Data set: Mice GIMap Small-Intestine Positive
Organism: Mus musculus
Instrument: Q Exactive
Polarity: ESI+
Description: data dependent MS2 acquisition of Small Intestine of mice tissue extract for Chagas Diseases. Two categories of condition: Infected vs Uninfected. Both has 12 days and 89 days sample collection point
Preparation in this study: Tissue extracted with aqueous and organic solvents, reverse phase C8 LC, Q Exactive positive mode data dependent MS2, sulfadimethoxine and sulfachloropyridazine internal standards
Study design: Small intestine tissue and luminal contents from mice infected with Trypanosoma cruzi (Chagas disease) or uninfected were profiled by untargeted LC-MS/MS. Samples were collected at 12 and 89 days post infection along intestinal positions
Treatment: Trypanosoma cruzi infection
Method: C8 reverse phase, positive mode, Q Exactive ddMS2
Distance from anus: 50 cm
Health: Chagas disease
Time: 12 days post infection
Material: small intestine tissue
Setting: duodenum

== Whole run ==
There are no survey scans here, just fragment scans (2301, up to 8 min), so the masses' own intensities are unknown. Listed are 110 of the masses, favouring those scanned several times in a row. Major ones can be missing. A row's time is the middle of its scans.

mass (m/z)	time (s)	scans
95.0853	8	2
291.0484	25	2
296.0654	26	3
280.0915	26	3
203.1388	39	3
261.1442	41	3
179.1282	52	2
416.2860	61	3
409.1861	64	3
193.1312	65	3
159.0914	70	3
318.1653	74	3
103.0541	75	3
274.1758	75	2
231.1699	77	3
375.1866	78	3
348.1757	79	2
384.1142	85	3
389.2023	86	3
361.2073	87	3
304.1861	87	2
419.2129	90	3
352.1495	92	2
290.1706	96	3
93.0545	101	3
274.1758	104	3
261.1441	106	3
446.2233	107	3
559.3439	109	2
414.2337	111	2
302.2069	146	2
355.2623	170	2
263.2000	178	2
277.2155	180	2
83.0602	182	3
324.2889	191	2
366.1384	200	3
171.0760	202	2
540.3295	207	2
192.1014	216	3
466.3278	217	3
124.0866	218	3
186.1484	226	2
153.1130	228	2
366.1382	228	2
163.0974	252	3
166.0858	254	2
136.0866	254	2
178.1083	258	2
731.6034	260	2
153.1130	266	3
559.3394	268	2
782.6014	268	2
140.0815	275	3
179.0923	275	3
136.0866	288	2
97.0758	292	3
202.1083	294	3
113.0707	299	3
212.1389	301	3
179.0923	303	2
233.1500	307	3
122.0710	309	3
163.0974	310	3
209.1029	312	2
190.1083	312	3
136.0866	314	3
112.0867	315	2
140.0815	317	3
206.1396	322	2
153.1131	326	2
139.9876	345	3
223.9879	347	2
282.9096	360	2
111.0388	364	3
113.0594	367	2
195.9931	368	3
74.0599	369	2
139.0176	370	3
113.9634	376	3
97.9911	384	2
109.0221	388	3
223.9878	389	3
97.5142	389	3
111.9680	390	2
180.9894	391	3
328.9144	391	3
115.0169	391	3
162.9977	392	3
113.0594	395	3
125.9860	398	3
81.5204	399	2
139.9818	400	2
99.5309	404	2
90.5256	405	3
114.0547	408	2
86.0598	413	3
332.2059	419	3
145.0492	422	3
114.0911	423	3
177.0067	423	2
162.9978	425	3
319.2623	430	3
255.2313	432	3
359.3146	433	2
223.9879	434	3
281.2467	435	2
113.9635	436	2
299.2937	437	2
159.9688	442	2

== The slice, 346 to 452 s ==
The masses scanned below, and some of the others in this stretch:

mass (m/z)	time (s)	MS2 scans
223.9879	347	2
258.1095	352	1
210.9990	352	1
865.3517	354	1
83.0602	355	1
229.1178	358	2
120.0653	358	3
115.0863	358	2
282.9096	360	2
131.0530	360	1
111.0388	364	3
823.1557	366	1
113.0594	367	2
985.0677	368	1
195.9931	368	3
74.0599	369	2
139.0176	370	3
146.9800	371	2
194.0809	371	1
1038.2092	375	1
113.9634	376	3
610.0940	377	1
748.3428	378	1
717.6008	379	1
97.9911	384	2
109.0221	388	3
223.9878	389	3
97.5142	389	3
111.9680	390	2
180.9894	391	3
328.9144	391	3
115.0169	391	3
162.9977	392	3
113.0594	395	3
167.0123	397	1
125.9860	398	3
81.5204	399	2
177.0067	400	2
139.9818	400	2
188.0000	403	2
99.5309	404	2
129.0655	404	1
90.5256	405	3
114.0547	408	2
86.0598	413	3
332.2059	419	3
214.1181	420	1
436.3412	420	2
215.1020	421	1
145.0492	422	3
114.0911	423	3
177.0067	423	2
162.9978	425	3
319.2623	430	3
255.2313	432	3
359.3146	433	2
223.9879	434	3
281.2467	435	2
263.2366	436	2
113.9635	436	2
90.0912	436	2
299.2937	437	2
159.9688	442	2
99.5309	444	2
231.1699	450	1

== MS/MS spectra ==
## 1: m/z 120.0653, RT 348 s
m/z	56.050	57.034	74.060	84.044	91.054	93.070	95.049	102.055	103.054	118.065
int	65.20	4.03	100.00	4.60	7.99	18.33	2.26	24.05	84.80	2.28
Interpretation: Ion C4H10NO3+, likely [M+H]+ of C4H9NO3; structure open. Likely class: Carboxylic acids and derivatives.
Structure candidates for C4H9NO3 [M+H]+, most likely first: threonine, CC(O)C(N)C(=O)O, p=30%; O=C(O)CNCCO, p=7%; not listed, p=63%
Assigned peaks: 56.050 = C3H6N+ (CH2O2 + H2O lost); 57.034 = C3H5O+ (CH5NO2 lost); 74.060 = C3H8NO+ (CH2O2 lost); 84.044 = C4H6NO+ (2 H2O lost); 102.055 = C4H8NO2+ (H2O lost)

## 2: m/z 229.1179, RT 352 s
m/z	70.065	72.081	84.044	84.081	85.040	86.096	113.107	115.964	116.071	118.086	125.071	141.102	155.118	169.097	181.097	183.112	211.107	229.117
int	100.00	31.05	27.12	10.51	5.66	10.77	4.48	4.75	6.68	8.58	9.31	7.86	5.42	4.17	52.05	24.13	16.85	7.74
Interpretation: Ion C10H17N2O4+, likely [M+H]+ of C10H16N2O4; structure open.
Structure candidates for C10H16N2O4 [M+H]+, most likely first: 3-(3,6-dioxo-5-propan-2-ylpiperazin-2-yl)propanoic acid, CC(C)C1NC(=O)C(CCC(=O)O)NC1=O, p=8%; Pyroglutamylvaline, CC(C)C(NC(=O)C1CCC(=O)N1)C(=O)O, p=3%; not listed, p=89%
Assigned peaks: 70.065 = C4H8N+ (C6H9NO4 lost); 72.081 = C4H10N+ (C6H7NO4 lost); 84.044 = C4H6NO+ (C6H11NO3 lost); 84.081 = C5H10N+ (C5H7NO4 lost); 85.040 = C3H5N2O+ (C7H12O3 lost); 86.096 = C5H12N+ (C5H5NO4 lost); 113.107 = C6H13N2+ (C4H4O4 lost); 116.071 = C5H10NO2+ (C5H7NO2 lost); 118.086 = C5H12NO2+ (C5H5NO2 lost); 125.071 = C6H9N2O+ (C4H8O3 lost); 141.102 = C7H13N2O+ (C3H4O3 lost); 155.118 = C8H15N2O+ (C2H2O3 lost); 169.097 = C8H13N2O2+ (C2H4O2 lost); 181.097 = C9H13N2O2+ (CH4O2 lost); 183.112 = C9H15N2O2+ (CH2O2 lost); 211.107 = C10H15N2O3+ (H2O lost); 229.117 = precursor

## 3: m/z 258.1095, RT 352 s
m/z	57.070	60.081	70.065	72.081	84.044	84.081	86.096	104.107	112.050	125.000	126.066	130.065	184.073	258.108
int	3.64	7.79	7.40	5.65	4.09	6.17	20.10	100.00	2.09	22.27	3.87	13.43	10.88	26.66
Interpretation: Glycero-3-phosphocholine, C8H21NO6P, [M]+, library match (level 2). SMILES C[N+](C)(C)CCOP(=O)(O)OCC(O)CO.
Assigned peaks: 60.081 = C3H10N+ (C5H11O6P lost); 86.096 = C5H12N+ (C3H9O6P lost); 104.107 = C5H14NO+ (C3H7O5P lost); 125.000 = C2H6O4P+ (C6H15NO2 lost); 184.073 = C5H15NO4P+ (C3H6O2 lost); 258.108 = precursor

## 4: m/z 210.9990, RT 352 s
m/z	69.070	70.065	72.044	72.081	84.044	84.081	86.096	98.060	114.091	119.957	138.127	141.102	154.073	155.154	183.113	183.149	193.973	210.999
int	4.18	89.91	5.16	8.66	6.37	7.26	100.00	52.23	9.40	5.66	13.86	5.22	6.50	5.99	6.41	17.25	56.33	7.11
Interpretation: Losses from the precursor: NH3 to 193.973.

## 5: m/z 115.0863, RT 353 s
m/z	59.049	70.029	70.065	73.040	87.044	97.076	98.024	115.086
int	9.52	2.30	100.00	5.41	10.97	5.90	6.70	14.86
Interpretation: Composition C5H11N2O+; not identified further.
Structure candidates, most likely first: 3-aminopiperidin-2-one, NC1CCCNC1=O as [M+H]+, p=9%; Ornithine, NCCCC(N)C(=O)O as [M+H-H2O]+, p=9%; not listed, p=82%
Assigned peaks: 59.049 = C3H7O+ (C2H4N2 lost); 70.065 = C4H8N+ (CH3NO lost); 73.040 = C2H5N2O+ (C3H6 lost); 97.076 = C5H9N2+ (H2O lost); 115.086 = precursor

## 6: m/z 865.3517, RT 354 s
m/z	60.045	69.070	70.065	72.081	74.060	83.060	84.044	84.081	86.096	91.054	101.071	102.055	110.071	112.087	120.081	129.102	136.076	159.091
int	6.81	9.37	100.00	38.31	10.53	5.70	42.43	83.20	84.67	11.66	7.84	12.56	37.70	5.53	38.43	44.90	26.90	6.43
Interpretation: Small ions: 159.091 C10H11N2+, 136.076 C8H10NO+, 129.102 C6H13N2O+, 120.081 C8H10N+, 112.087 C5H10N3+, 110.071 C5H8N3+, 102.055 C4H8NO2+, 101.071 C4H9N2O+, 91.054 C7H7+, 86.096 C5H12N+, 84.081 C5H10N+, 84.044 C4H6NO+, 83.060 C4H7N2+, 74.060 C3H8NO+, 72.081 C4H10N+, 70.065 C4H8N+, 69.070 C5H9+, 60.045 C2H6NO+. Commonly read as 136.076 (tyrosine immonium), 120.081 (phenylalanine immonium), 110.071 (histidine immonium), though other structures fit.

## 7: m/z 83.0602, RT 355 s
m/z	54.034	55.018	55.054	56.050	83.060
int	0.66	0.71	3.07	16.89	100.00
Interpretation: Ion C4H7N2+, likely [M+H]+ of C4H6N2; structure open.
Structure candidates for C4H6N2 [M+H]+, most likely first: Fomepizole, Cc1cn[nH]c1, p=17%; 4-methylimidazole, Cc1cnc[nH]1, p=4%; not listed, p=79%
Assigned peaks: 56.050 = C3H6N+ (HCN lost); 83.060 = precursor

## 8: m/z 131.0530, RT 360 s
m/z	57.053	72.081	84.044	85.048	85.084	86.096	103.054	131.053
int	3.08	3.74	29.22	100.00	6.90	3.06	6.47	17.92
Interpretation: Losses from the precursor: CH2O2 to 85.048.

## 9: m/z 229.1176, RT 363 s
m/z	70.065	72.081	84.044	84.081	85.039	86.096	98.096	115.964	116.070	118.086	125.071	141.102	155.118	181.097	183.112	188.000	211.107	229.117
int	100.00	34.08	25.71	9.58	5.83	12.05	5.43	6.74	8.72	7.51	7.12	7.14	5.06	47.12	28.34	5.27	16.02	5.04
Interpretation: Tentatively Pyroglutamylvaline, CC(C)C(NC(=O)C1CCC(=O)N1)C(=O)O or a related isomer (C10H16N2O4, [M+H]+).
Structure candidates for C10H16N2O4 [M+H]+, most likely first: Pyroglutamylvaline, CC(C)C(NC(=O)C1CCC(=O)N1)C(=O)O, p=26%; 3-(3,6-dioxo-5-propan-2-ylpiperazin-2-yl)propanoic acid, CC(C)C1NC(=O)C(CCC(=O)O)NC1=O, p=4%; not listed, p=70%
Assigned peaks: 70.065 = C4H8N+ (C6H9NO4 lost); 72.081 = C4H10N+ (C6H7NO4 lost); 84.044 = C4H6NO+ (C6H11NO3 lost); 84.081 = C5H10N+ (C5H7NO4 lost); 85.039 = C3H5N2O+ (C7H12O3 lost); 86.096 = C5H12N+ (C5H5NO4 lost); 98.096 = C6H12N+ (C4H5NO4 lost); 116.070 = C5H10NO2+ (C5H7NO2 lost); 118.086 = C5H12NO2+ (C5H5NO2 lost); 125.071 = C6H9N2O+ (C4H8O3 lost); 141.102 = C7H13N2O+ (C3H4O3 lost); 155.118 = C8H15N2O+ (C2H2O3 lost); 181.097 = C9H13N2O2+ (CH4O2 lost); 183.112 = C9H15N2O2+ (CH2O2 lost); 211.107 = C10H15N2O3+ (H2O lost); 229.117 = precursor

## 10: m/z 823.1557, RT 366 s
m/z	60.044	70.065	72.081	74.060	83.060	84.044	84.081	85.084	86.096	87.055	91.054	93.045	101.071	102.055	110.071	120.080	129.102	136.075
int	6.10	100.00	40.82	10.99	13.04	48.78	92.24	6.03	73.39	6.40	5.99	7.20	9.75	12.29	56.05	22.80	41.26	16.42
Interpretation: Small ions: 136.075 C8H10NO+, 129.102 C6H13N2O+, 120.080 C8H10N+, 110.071 C5H8N3+, 102.055 C4H8NO2+, 101.071 C4H9N2O+, 93.045 C5H5N2+, 91.054 C7H7+, 87.055 C3H7N2O+, 86.096 C5H12N+, 84.081 C5H10N+, 84.044 C4H6NO+, 83.060 C4H7N2+, 74.060 C3H8NO+, 72.081 C4H10N+, 70.065 C4H8N+, 60.044 C2H6NO+. Commonly read as 136.075 (tyrosine immonium), 120.080 (phenylalanine immonium), 110.071 (histidine immonium), though other structures fit.

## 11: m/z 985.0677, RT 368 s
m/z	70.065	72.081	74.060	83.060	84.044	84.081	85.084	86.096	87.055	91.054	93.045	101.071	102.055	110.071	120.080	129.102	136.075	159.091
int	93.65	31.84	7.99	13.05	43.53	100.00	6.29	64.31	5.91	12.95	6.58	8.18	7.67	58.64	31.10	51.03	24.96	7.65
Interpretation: Small ions: 159.091 C10H11N2+, 136.075 C8H10NO+, 129.102 C6H13N2O+, 120.080 C8H10N+, 110.071 C5H8N3+, 102.055 C4H8NO2+, 101.071 C4H9N2O+, 93.045 C5H5N2+, 91.054 C7H7+, 87.055 C3H7N2O+, 86.096 C5H12N+, 84.081 C5H10N+, 84.044 C4H6NO+, 83.060 C4H7N2+, 74.060 C3H8NO+, 72.081 C4H10N+, 70.065 C4H8N+. Commonly read as 136.075 (tyrosine immonium), 120.080 (phenylalanine immonium), 110.071 (histidine immonium), though other structures fit.

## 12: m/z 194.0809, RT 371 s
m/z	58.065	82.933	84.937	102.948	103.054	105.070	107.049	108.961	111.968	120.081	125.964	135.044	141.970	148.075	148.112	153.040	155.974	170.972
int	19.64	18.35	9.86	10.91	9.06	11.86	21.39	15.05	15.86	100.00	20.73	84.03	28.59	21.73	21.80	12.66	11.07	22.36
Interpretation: Ion C10H12NO3+, likely [M+H]+ of C10H11NO3; structure open. This scan alone may not settle the call.
Structure candidates for C10H11NO3 [M+H]+, most likely first: N-Formyl-phenylalanine, O=CNC(Cc1ccccc1)C(=O)O, p=42%; not listed, p=58%
Assigned peaks: 58.065 = C3H8N+ (C7H4O3 lost); 103.054 = C8H7+ (C2H5NO3 lost); 105.070 = C8H9+ (C2H3NO3 lost); 107.049 = C7H7O+ (C3H5NO2 lost); 120.081 = C8H10N+ (C2H2O3 lost); 135.044 = C8H7O2+ (C2H5NO lost); 148.075 = C9H10NO+ (CH2O2 lost)

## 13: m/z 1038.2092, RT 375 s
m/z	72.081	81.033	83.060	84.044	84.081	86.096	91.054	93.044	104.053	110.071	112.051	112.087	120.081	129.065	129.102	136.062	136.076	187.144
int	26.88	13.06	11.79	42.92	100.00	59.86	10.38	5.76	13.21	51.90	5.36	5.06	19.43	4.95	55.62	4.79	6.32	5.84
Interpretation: Small ions: 136.076 C8H10NO+, 129.102 C6H13N2O+, 120.081 C8H10N+, 112.087 C5H10N3+, 112.051 C4H6N3O+, 110.071 C5H8N3+, 93.044 C5H5N2+, 91.054 C7H7+, 86.096 C5H12N+, 84.081 C5H10N+, 84.044 C4H6NO+, 83.060 C4H7N2+, 81.033 C5H5O+, 72.081 C4H10N+. Commonly read as 120.081 (phenylalanine immonium), 110.071 (histidine immonium), 86.096 (leucine or isoleucine immonium), though other structures fit.

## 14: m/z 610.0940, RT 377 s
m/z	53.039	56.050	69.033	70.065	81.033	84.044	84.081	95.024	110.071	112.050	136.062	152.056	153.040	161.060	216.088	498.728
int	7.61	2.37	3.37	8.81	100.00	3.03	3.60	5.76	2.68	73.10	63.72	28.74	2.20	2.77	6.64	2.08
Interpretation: Small ions: 136.062 C5H6N5+, 112.050 C4H6N3O+, 95.024 C4H3N2O+, 81.033 C5H5O+, 70.065 C4H8N+, 53.039 C4H5+. Commonly read as 136.062 (protonated adenine), though other structures fit.

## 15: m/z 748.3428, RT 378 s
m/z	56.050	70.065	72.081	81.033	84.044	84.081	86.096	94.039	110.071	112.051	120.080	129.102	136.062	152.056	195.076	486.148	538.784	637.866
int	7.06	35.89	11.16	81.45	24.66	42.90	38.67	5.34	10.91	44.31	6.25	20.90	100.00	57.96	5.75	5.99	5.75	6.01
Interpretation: Small ions: 136.062 C5H6N5+, 129.102 C6H13N2O+, 120.080 C8H10N+, 112.051 C4H6N3O+, 110.071 C5H8N3+, 86.096 C5H12N+, 84.081 C5H10N+, 84.044 C4H6NO+, 81.033 C5H5O+, 72.081 C4H10N+, 70.065 C4H8N+, 56.050 C3H6N+. Commonly read as 136.062 (protonated adenine), 86.096 (leucine or isoleucine immonium), 84.081 (lysine or pipecolate immonium), though other structures fit.

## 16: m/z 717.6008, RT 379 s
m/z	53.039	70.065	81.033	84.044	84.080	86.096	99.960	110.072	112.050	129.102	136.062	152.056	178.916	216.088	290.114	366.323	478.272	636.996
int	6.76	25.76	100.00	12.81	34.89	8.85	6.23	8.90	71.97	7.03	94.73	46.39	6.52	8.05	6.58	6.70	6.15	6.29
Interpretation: Small ions: 136.062 C5H6N5+, 129.102 C6H13N2O+, 112.050 C4H6N3O+, 110.072 C5H8N3+, 86.096 C5H12N+, 84.080 C5H10N+, 84.044 C4H6NO+, 81.033 C5H5O+, 70.065 C4H8N+, 53.039 C4H5+. Commonly read as 136.062 (protonated adenine), 84.080 (lysine or pipecolate immonium), 70.065 (proline immonium), though other structures fit.

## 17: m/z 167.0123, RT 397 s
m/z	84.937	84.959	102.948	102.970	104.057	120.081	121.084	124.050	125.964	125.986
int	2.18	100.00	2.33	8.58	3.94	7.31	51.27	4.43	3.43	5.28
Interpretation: Reads as inorganic or metal-containing ion. This scan alone may not settle the call.

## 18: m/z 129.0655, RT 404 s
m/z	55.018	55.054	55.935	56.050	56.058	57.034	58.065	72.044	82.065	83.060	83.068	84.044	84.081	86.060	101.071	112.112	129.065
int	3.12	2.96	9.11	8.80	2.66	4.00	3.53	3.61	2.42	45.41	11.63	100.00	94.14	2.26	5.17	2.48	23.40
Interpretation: Composition C5H9N2O2+; not identified further.
Assigned peaks: 56.050 = C3H6N+ (C2H3NO2 lost); 83.060 = C4H7N2+ (CH2O2 lost); 84.044 = C4H6NO+ (CH3NO lost); 101.071 = C4H9N2O+ (CO lost); 129.065 = precursor

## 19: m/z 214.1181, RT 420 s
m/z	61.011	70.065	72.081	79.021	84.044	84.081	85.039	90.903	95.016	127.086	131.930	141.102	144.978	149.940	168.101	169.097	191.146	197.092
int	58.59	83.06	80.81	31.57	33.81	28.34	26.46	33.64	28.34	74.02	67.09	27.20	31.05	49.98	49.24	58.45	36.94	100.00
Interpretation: Ion formula probably C9H16N3O3+. This spectrum alone may not be enough to confirm it.
Assigned peaks: 70.065 = C4H8N+ (C5H8N2O3 lost); 72.081 = C4H10N+ (C5H6N2O3 lost); 84.044 = C4H6NO+ (C5H10N2O2 lost); 84.081 = C5H10N+ (C4H6N2O3 lost); 85.039 = C3H5N2O+ (C6H11NO2 lost); 127.086 = C6H11N2O+ (C3H5NO2 lost); 141.102 = C7H13N2O+ (C2H3NO2 lost); 169.097 = C8H13N2O2+ (CH3NO lost); 197.092 = C9H13N2O3+ (NH3 lost)

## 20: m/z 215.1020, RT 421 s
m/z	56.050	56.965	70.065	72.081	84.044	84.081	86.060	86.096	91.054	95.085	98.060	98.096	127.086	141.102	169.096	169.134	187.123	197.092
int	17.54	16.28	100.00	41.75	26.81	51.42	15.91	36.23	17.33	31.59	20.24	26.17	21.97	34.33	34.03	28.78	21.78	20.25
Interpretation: Ion C9H15N2O4+, likely [M+H]+ of C9H14N2O4; structure open.
Assigned peaks: 56.050 = C3H6N+ (C6H9NO4 lost); 70.065 = C4H8N+ (C5H7NO4 lost); 72.081 = C4H10N+ (C5H5NO4 lost); 84.044 = C4H6NO+ (C5H9NO3 lost); 84.081 = C5H10N+ (C4H5NO4 lost); 86.060 = C4H8NO+ (C5H7NO3 lost); 86.096 = C5H12N+ (C4H3NO4 lost); 91.054 = C7H7+ (C2H8N2O4 lost); 95.085 = C7H11+ (C2H4N2O4 lost); 98.060 = C5H8NO+ (C4H7NO3 lost); 98.096 = C6H12N+ (C3H3NO4 lost); 127.086 = C6H11N2O+ (C3H4O3 lost); 141.102 = C7H13N2O+ (C2H2O3 lost); 197.092 = C9H13N2O3+ (H2O lost)

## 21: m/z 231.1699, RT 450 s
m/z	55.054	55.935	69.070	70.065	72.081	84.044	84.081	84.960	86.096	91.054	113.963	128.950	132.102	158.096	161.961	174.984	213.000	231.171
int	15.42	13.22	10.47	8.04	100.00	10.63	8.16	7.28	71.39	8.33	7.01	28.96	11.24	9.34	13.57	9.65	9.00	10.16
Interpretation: Tentatively ValylIsoleucine, CCC(C)C(NC(=O)C(N)C(C)C)C(=O)O or a related isomer (C11H22N2O3, [M+H]+).
Structure candidates for C11H22N2O3 [M+H]+, most likely first: ValylIsoleucine, CCC(C)C(NC(=O)C(N)C(C)C)C(=O)O, p=10%; Valylleucine, CC(C)CC(NC(=O)C(N)C(C)C)C(=O)O, p=8%; not listed, p=82%
Assigned peaks: 55.054 = C4H7+ (C7H16N2O3 lost); 69.070 = C5H9+ (C6H14N2O3 lost); 70.065 = C4H8N+ (C7H15NO3 lost); 72.081 = C4H10N+ (C7H13NO3 lost); 84.044 = C4H6NO+ (C7H17NO2 lost); 84.081 = C5H10N+ (C6H13NO3 lost); 86.096 = C5H12N+ (C6H11NO3 lost); 91.054 = C7H7+; 132.102 = C6H14NO2+ (C5H9NO lost); 231.171 = precursor

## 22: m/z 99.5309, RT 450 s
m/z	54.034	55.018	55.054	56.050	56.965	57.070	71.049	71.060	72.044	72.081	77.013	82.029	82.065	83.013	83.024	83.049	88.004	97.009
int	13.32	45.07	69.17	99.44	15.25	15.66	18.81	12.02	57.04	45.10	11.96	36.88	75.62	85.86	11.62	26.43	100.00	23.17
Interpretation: Not annotated.

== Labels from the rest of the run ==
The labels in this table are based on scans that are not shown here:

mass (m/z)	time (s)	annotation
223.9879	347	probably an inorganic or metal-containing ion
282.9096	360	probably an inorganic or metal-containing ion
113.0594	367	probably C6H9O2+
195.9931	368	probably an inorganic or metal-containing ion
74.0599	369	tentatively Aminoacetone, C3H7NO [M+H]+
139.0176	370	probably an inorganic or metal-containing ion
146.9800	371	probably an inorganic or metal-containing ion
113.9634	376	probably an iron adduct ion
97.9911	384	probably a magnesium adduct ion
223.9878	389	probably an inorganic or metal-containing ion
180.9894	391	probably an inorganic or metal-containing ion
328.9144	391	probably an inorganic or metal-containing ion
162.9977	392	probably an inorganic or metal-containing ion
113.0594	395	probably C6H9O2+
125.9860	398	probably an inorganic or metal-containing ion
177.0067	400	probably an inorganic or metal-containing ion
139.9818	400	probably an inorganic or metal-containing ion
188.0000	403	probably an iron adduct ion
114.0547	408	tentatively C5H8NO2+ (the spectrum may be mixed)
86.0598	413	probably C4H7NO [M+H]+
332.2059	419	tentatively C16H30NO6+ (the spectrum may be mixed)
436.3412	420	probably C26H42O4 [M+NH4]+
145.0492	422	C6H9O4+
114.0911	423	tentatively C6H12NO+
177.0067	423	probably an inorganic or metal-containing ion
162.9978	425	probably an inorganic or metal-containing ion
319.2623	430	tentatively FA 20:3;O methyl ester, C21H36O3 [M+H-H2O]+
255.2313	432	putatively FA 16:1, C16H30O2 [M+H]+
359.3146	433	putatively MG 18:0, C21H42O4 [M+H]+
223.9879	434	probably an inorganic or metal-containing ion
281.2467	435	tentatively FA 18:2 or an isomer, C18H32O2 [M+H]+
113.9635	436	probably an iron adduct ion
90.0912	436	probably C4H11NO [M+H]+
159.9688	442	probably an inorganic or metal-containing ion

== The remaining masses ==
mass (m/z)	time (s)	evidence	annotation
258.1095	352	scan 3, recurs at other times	putatively Glycero-3-phosphocholine, C8H21NO6P [M]+ (perhaps background, or a peak's tail)
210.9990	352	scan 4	unknown
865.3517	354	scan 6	unknown
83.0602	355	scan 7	probably C4H6N2 [M+H]+
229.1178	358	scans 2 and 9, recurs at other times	tentatively Pyroglutamylvaline or an isomer, C10H16N2O4 [M+H]+ (perhaps background, or a peak's tail)
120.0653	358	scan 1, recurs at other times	probably C4H9NO3 [M+H]+ (perhaps background, or a peak's tail)
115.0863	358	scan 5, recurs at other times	C5H11N2O+ (perhaps background, or a peak's tail)
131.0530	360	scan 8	unknown
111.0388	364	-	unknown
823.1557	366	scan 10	unknown
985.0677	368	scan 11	unknown
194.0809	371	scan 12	probably C10H11NO3 [M+H]+
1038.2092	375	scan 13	unknown
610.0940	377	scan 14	unknown
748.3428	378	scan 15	unknown
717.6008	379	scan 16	unknown
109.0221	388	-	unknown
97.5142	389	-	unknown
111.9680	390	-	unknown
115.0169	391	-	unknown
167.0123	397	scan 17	probably an inorganic or metal-containing ion
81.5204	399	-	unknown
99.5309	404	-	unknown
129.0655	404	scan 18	C5H9N2O2+
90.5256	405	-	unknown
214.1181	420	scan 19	tentatively C9H16N3O3+
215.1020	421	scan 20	probably C9H14N2O4 [M+H]+
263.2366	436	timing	probably [M+H-H2O]+ of the molecule that gives 281.2467 (tentatively FA 18:2 or an isomer)
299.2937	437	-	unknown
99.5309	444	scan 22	unknown
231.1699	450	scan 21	tentatively ValylIsoleucine or an isomer, C11H22N2O3 [M+H]+

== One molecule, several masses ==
- At 435 s, 2 masses probably come from one molecule, tentatively FA 18:2 or an isomer (C18H32O2): 281.2467 [M+H]+ and 263.2366 [M+H-H2O]+.